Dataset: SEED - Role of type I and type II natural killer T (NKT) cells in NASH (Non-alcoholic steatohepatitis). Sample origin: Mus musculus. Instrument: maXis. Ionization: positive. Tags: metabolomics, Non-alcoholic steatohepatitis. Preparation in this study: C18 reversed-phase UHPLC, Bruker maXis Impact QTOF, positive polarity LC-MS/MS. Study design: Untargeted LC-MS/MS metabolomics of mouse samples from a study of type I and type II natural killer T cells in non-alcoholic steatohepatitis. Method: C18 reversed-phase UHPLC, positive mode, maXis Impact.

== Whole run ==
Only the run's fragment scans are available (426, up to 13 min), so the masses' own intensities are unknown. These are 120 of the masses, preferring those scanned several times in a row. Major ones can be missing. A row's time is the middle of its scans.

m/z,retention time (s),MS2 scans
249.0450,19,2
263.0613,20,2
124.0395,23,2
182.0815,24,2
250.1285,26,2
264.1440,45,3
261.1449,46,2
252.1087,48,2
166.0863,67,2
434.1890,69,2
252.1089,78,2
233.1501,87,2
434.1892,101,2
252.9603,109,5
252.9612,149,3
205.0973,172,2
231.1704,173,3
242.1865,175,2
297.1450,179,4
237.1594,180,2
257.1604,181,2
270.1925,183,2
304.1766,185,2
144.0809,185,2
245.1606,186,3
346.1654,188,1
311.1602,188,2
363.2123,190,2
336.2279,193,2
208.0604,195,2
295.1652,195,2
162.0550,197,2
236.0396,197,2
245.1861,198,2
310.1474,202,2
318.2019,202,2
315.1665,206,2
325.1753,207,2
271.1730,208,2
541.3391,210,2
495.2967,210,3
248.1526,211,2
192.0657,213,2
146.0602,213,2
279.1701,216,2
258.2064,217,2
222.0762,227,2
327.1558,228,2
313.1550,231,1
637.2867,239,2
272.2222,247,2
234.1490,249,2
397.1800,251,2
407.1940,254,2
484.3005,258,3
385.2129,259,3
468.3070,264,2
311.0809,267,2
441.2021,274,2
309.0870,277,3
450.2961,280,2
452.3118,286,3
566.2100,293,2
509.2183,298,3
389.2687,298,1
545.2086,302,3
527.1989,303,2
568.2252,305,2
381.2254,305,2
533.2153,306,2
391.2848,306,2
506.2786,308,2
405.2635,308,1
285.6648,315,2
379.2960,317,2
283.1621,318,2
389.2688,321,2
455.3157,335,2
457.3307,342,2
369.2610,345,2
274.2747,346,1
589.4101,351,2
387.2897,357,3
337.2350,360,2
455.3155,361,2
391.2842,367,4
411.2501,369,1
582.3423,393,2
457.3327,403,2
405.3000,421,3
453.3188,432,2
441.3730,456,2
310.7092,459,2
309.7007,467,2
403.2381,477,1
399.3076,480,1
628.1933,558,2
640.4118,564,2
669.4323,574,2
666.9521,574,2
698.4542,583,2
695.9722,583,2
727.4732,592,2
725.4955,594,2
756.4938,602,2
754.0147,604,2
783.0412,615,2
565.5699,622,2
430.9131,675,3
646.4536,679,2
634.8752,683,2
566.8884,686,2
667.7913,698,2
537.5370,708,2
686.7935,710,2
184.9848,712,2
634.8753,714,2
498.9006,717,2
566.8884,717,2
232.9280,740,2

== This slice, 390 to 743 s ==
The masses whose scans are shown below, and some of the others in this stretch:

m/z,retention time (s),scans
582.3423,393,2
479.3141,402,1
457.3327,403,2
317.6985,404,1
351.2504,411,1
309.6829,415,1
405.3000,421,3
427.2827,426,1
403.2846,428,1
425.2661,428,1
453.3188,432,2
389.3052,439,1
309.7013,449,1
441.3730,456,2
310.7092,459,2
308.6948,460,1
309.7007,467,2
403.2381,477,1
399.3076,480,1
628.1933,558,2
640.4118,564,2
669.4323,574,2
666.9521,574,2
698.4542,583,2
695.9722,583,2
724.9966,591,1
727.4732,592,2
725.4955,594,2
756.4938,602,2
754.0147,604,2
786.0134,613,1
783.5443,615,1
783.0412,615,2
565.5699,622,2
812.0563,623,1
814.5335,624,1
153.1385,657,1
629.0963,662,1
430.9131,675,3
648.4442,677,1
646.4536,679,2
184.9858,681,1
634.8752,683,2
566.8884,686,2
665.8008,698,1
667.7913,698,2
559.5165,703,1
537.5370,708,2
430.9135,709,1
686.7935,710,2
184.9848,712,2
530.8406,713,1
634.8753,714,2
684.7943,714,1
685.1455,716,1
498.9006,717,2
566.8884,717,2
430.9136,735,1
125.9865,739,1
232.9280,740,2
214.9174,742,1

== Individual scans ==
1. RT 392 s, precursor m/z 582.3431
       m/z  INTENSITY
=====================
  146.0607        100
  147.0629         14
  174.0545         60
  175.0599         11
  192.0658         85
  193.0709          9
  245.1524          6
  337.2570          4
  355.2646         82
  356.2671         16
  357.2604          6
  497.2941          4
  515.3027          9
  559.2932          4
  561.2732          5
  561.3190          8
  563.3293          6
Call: Ion C34H48NO7+, likely [M+H]+ of C34H47NO7; structure open. This scan alone may not settle the call.
Annotated peaks: 146.0607 C9H8NO+ | 174.0545 C10H8NO2+ | 192.0658 C10H10NO3+ | 355.2646 C24H35O2+ | 515.3027 C30H43O7+ (C4H5N lost)
Ranked candidates for C34H47NO7 [M+H]+: CC(CCC(=O)O)C1CCC2C3C(O)CC4CC(OC(=O)CC5C(=O)Nc6ccccc65)CCC4(C)C3CC(O)C12C (in silico) (0.18) | other (0.82)

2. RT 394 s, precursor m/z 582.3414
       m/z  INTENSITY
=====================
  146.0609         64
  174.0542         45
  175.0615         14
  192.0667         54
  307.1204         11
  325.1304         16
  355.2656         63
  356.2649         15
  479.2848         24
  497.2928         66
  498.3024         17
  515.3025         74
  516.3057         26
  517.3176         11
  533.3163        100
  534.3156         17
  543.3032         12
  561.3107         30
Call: Ion C34H48NO7+, likely [M+H]+ of C34H47NO7; structure open.
Annotated peaks: 146.0609 C9H8NO+ | 174.0542 C10H8NO2+ | 192.0667 C10H10NO3+ | 307.1204 C19H17NO3+• | 325.1304 C19H19NO4+• | 497.2928 C33H39NO3+• | 498.3024 C33H40NO3+ | 515.3025 C30H43O7+ (C4H5N lost) | 517.3176 C30H45O7+ (C4H3N lost) | 533.3163 C33H43NO5+•
Ranked candidates for C34H47NO7 [M+H]+: CC(CCC(=O)O)C1CCC2C3C(O)CC4CC(OC(=O)CC5C(=O)Nc6ccccc65)CCC4(C)C3CC(O)C12C (in silico) (0.22) | other (0.78)

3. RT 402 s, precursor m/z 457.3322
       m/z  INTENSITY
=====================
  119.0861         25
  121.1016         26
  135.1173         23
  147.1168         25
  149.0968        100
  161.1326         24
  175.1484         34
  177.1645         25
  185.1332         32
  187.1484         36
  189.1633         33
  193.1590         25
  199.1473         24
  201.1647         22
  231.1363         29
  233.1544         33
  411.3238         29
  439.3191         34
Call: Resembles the [M+H]+ spectrum of Betulonic acid (C=C(C)C1CCC2(C(=O)O)CCC3(C)C(CCC4C5(C)CCC(=O)C(C)(C)C5CCC43C)C12, m/z 455.3520); the precursor differs by +O -CH2. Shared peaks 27, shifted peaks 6. Formula C29H44O4, [M+H]+. Treat the relationship as a lead only.
Annotated peaks: 119.0861 C9H11+ | 121.1016 C9H13+ | 135.1173 C10H15+ | 147.1168 C11H15+ | 149.0968 C10H13O+ | 161.1326 C12H17+ | 175.1484 C13H19+ | 177.1645 C13H21+ | 185.1332 C14H17+ | 187.1484 C14H19+ | 189.1633 C14H21+ | 193.1590 C13H21O+ | 201.1647 C15H21+ | 233.1544 C15H21O2+

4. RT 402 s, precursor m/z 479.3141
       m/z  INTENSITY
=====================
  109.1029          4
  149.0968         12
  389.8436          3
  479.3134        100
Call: Appears at about the same time as scan 3, and the two masses fit one molecule, C29H44O4, as [M+H]+ there and [M+Na]+ here. The ion is then C29H44NaO4+.
Annotated peaks: 149.0968 C10H13O+ | 479.3134 precursor

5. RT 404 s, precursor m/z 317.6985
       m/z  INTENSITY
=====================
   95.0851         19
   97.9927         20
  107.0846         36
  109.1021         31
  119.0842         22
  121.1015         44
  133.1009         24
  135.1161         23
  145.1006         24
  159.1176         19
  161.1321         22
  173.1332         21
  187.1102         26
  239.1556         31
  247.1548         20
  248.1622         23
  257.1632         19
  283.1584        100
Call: Small ions: 95.0851 C7H11+. No confident formula. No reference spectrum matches.

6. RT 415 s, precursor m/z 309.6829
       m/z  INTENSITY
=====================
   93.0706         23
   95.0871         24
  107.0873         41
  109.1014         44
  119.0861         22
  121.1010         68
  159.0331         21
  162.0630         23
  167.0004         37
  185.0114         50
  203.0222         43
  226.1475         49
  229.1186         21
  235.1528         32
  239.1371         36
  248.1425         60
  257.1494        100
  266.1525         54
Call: Small ions: 109.1014 C8H13+, 93.0706 C7H9+. No confident formula. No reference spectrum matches.

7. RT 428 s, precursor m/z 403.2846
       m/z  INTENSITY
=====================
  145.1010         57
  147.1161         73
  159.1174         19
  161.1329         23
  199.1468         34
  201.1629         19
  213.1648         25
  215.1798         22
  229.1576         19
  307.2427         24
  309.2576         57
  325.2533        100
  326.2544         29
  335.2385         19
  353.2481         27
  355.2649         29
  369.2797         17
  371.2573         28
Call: The ion is C25H39O4+. Class: Steroids and steroid derivatives.
Annotated peaks: 145.1010 C11H13+ | 147.1161 C11H15+ | 159.1174 C12H15+ | 161.1329 C12H17+ | 213.1648 C16H21+ | 215.1798 C16H23+ | 307.2427 C23H31+ | 309.2576 C23H33+ (C2H6O4 lost) | 325.2533 C23H33O+ (C2H6O3 lost) | 335.2385 C24H31O+ | 353.2481 C24H33O2+ | 355.2649 C24H35O2+ (CH4O2 lost) | 371.2573 C24H35O3+ (CH4O lost)

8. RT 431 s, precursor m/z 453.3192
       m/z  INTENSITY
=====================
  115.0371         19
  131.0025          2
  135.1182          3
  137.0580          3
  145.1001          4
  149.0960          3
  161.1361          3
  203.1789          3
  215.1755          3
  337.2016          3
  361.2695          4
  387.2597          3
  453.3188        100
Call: Ion C24H46NaO6+, likely [M+Na]+ of C24H46O6; structure open. This scan alone may not settle the call.
Annotated peaks: 115.0371 C3H8NaO3+ | 137.0580 C6H10NaO2+ | 149.0960 C10H13O+ | 203.1789 C15H23+ | 453.3188 precursor

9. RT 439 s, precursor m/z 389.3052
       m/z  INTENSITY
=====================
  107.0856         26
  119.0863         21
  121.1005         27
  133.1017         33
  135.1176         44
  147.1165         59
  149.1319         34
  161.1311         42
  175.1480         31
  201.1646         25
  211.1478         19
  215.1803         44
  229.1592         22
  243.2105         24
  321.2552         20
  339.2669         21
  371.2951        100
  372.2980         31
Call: The ion is C25H41O3+.
Annotated peaks: 107.0856 C8H11+ | 119.0863 C9H11+ | 121.1005 C9H13+ | 133.1017 C10H13+ | 135.1176 C10H15+ | 147.1165 C11H15+ | 149.1319 C11H17+ | 175.1480 C13H19+ | 201.1646 C15H21+ | 211.1478 C16H19+ | 215.1803 C16H23+ | 229.1592 C16H21O+ | 243.2105 C18H27+ | 371.2951 C25H39O2+ (H2O lost)
Ranked candidates for C25H42O4 [M+H-H2O]+: Methyl Deoxycholate, COC(=O)CCC(C)C1CCC2C3CCC4CC(O)CCC4(C)C3CC(O)C12C (0.23) | COC1CCC2(C)C(CCC3C2CC(O)C2(C)C(C(C)CCC(=O)O)CCC32)C1 (0.03) | other (0.74)

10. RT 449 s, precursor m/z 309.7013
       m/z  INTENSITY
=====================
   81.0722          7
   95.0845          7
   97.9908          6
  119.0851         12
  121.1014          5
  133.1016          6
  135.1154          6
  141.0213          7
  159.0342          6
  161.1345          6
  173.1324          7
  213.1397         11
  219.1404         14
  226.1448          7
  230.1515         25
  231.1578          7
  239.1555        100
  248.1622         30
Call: No confident formula. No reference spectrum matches.

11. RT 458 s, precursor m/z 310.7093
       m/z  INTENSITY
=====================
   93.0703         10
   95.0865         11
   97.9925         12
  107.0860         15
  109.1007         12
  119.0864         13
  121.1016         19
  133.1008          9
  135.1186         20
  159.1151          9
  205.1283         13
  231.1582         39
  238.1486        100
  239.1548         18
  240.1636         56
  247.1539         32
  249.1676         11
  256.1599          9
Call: Small ions: 109.1007 C8H13+, 107.0860 C8H11+, 93.0703 C7H9+. No confident formula. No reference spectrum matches.

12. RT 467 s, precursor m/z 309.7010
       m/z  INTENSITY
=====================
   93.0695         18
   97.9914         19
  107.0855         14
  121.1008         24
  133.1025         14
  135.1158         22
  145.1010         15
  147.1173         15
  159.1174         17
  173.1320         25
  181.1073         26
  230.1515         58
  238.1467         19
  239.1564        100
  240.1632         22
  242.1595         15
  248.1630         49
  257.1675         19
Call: Small ions: 107.0855 C8H11+, 93.0695 C7H9+. No confident formula. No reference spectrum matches.

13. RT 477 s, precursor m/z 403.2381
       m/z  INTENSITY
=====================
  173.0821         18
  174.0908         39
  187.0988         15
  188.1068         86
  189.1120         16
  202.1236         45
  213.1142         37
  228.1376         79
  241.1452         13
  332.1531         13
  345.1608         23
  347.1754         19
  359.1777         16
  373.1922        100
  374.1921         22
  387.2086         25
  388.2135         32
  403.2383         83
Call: Formula only (level 4): C26H30N2O2, [M+H]+.
Annotated peaks: 174.0908 C11H12NO+ | 187.0988 C12H13NO+• | 188.1068 C12H14NO+ | 202.1236 C13H16NO+ | 213.1142 C14H15NO+• | 228.1376 C15H18NO+ | 332.1531 C21H20N2O2+• | 345.1608 C22H21N2O2+ (C4H10 lost) | 347.1754 C22H23N2O2+ (C4H8 lost) | 373.1922 C24H25N2O2+ (C2H6 lost) | 387.2086 C25H27N2O2+ (CH4 lost) | 388.2135 C25H28N2O2+• | 403.2383 precursor

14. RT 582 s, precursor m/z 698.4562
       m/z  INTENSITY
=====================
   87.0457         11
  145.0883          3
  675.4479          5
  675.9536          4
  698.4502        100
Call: Likely siloxane background ion. This scan alone may not settle the call.

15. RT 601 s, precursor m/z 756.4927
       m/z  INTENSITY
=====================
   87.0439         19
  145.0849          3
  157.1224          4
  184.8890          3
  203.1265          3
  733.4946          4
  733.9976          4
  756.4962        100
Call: Small ions: 157.1224 C9H17O2+, 87.0439 C4H7O2+. No confident formula. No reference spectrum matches.

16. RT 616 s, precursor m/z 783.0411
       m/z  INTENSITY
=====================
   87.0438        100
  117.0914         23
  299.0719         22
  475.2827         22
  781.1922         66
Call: Small ions: 117.0914 C6H13O2+, 87.0438 C4H7O2+. No confident formula. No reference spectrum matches.

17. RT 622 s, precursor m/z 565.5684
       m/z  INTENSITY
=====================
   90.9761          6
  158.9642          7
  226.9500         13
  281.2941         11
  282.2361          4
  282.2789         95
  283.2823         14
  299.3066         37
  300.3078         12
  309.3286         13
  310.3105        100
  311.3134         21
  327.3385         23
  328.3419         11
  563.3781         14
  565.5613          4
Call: Likely N-[2-(hexadecanoylamino)ethyl]octadecanamide, CCCCCCCCCCCCCCCCCC(=O)NCCNC(=O)CCCCCCCCCCCCCCC or a close isomer (C36H72N2O2, [M+H]+).
Annotated peaks: 282.2789 C18H36NO+ | 299.3066 C18H39N2O+ | 310.3105 C20H40NO+ | 327.3385 C20H43N2O+ | 565.5613 precursor

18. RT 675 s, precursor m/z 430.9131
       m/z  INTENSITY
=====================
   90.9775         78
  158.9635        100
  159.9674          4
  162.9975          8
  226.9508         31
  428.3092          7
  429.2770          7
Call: Likely salt cluster ion.

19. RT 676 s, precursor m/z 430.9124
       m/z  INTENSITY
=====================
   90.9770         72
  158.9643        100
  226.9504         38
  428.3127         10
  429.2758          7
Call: Likely salt cluster ion.

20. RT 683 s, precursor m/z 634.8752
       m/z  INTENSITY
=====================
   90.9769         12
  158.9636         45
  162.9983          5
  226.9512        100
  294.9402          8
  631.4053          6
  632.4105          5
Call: Likely salt cluster ion.

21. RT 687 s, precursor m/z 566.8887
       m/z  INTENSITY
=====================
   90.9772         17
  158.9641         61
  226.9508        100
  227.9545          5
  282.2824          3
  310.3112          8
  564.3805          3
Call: Likely salt cluster ion.

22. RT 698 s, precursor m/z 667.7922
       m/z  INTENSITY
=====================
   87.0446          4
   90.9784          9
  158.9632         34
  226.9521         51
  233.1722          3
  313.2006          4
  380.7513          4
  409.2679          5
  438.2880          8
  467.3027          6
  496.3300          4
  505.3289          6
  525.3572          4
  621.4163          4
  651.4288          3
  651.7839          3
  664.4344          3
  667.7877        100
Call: Likely inorganic or metal-containing ion. This scan alone may not settle the call.

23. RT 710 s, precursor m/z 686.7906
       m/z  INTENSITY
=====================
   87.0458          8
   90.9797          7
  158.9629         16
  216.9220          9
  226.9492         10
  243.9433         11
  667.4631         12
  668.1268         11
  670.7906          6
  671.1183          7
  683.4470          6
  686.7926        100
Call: Likely inorganic or metal-containing ion. This scan alone may not settle the call.

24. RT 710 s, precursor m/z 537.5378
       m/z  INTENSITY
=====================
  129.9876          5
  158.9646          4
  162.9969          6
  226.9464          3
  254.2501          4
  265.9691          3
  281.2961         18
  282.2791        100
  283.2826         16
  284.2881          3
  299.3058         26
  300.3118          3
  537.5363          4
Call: Tentative composition C34H69N2O2+. This scan alone may not settle the call.
Annotated peaks: 281.2961 C18H37N2+ | 282.2791 C18H36NO+ | 299.3058 C18H39N2O+ | 537.5363 precursor
Ranked candidates for C34H68N2O2 [M+H]+: N-[2-(hexadecanoylamino)ethyl]hexadecanamide, CCCCCCCCCCCCCCCC(=O)NCCNC(=O)CCCCCCCCCCCCCCC (0.40) | other (0.60)

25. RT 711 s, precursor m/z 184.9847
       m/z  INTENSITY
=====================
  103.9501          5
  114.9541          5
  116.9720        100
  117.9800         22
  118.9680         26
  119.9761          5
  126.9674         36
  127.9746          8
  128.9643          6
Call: Likely inorganic or metal-containing ion.

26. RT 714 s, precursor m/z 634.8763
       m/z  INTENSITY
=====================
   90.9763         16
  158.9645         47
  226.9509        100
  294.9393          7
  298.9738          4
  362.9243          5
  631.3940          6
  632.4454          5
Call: Likely salt cluster ion.

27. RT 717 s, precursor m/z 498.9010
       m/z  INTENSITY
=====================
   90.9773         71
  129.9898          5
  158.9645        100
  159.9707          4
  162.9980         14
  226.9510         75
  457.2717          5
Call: Likely salt cluster ion.

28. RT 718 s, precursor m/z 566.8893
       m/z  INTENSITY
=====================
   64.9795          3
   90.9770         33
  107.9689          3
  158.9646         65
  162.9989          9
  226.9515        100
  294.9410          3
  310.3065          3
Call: Likely salt cluster ion.

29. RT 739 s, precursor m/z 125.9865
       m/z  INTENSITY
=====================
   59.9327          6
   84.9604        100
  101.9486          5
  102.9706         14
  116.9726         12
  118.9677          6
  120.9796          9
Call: Likely inorganic or metal-containing ion.

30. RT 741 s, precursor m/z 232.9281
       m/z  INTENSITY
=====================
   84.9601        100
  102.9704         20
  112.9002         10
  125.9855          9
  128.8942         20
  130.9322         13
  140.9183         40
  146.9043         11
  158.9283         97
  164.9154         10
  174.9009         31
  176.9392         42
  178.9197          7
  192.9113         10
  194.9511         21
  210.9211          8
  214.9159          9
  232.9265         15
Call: Likely inorganic or metal-containing ion.

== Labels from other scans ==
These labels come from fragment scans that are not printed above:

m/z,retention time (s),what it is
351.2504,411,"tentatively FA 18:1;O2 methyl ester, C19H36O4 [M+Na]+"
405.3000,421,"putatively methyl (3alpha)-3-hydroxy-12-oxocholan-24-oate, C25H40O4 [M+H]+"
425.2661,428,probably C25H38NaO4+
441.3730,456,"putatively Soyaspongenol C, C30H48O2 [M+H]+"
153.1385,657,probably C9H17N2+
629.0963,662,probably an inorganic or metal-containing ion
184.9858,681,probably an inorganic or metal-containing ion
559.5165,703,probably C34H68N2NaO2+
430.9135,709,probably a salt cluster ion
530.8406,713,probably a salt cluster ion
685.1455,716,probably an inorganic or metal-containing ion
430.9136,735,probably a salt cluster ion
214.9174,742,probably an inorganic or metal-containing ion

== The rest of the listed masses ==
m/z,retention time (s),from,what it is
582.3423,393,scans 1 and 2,probably C34H47NO7 [M+H]+
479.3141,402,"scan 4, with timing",probably [M+Na]+ of the molecule that gives 457.3327 (C29H44O4)
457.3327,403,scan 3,probably C29H44O4 [M+H]+
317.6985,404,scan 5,unknown
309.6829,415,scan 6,unknown
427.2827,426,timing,probably [M+Na]+ of the molecule that gives 405.3000 (C25H40O4)
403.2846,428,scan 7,C25H39O4+
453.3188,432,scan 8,probably C24H46O6 [M+Na]+
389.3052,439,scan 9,C25H41O3+
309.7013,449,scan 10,unknown
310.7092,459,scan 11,unknown
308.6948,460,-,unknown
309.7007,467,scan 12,unknown
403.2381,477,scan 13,probably C26H30N2O2 [M+H]+
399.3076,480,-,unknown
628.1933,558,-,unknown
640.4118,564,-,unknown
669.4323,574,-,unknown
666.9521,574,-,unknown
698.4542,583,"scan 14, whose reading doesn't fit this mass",unknown
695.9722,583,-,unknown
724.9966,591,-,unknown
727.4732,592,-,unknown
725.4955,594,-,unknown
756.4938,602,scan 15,unknown
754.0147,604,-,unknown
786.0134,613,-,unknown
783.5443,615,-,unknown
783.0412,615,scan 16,unknown
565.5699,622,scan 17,"likely N-[2-(hexadecanoylamino)ethyl]octadecanamide or an isomer, C36H72N2O2 [M+H]+, usually a lab contaminant"
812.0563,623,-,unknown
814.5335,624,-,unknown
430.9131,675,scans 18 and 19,probably a salt cluster ion
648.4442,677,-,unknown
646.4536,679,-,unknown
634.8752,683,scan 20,probably a salt cluster ion
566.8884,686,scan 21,probably a salt cluster ion
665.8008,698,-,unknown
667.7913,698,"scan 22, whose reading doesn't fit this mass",unknown
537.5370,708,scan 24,tentatively C34H69N2O2+
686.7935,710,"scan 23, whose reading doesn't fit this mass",unknown
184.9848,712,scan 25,probably an inorganic or metal-containing ion
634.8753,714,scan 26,probably a salt cluster ion
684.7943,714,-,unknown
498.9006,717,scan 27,probably a salt cluster ion
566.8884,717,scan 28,probably a salt cluster ion
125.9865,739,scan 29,probably an inorganic or metal-containing ion
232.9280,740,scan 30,probably an inorganic or metal-containing ion

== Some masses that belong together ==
- At 403 s, 2 masses probably come from one molecule, C29H44O4: 457.3327 [M+H]+ and 479.3141 [M+Na]+.
- At 421 s, 2 masses probably come from one molecule, putatively methyl (3alpha)-3-hydroxy-12-oxocholan-24-oate (C25H40O4): 405.3000 [M+H]+ and 427.2827 [M+Na]+.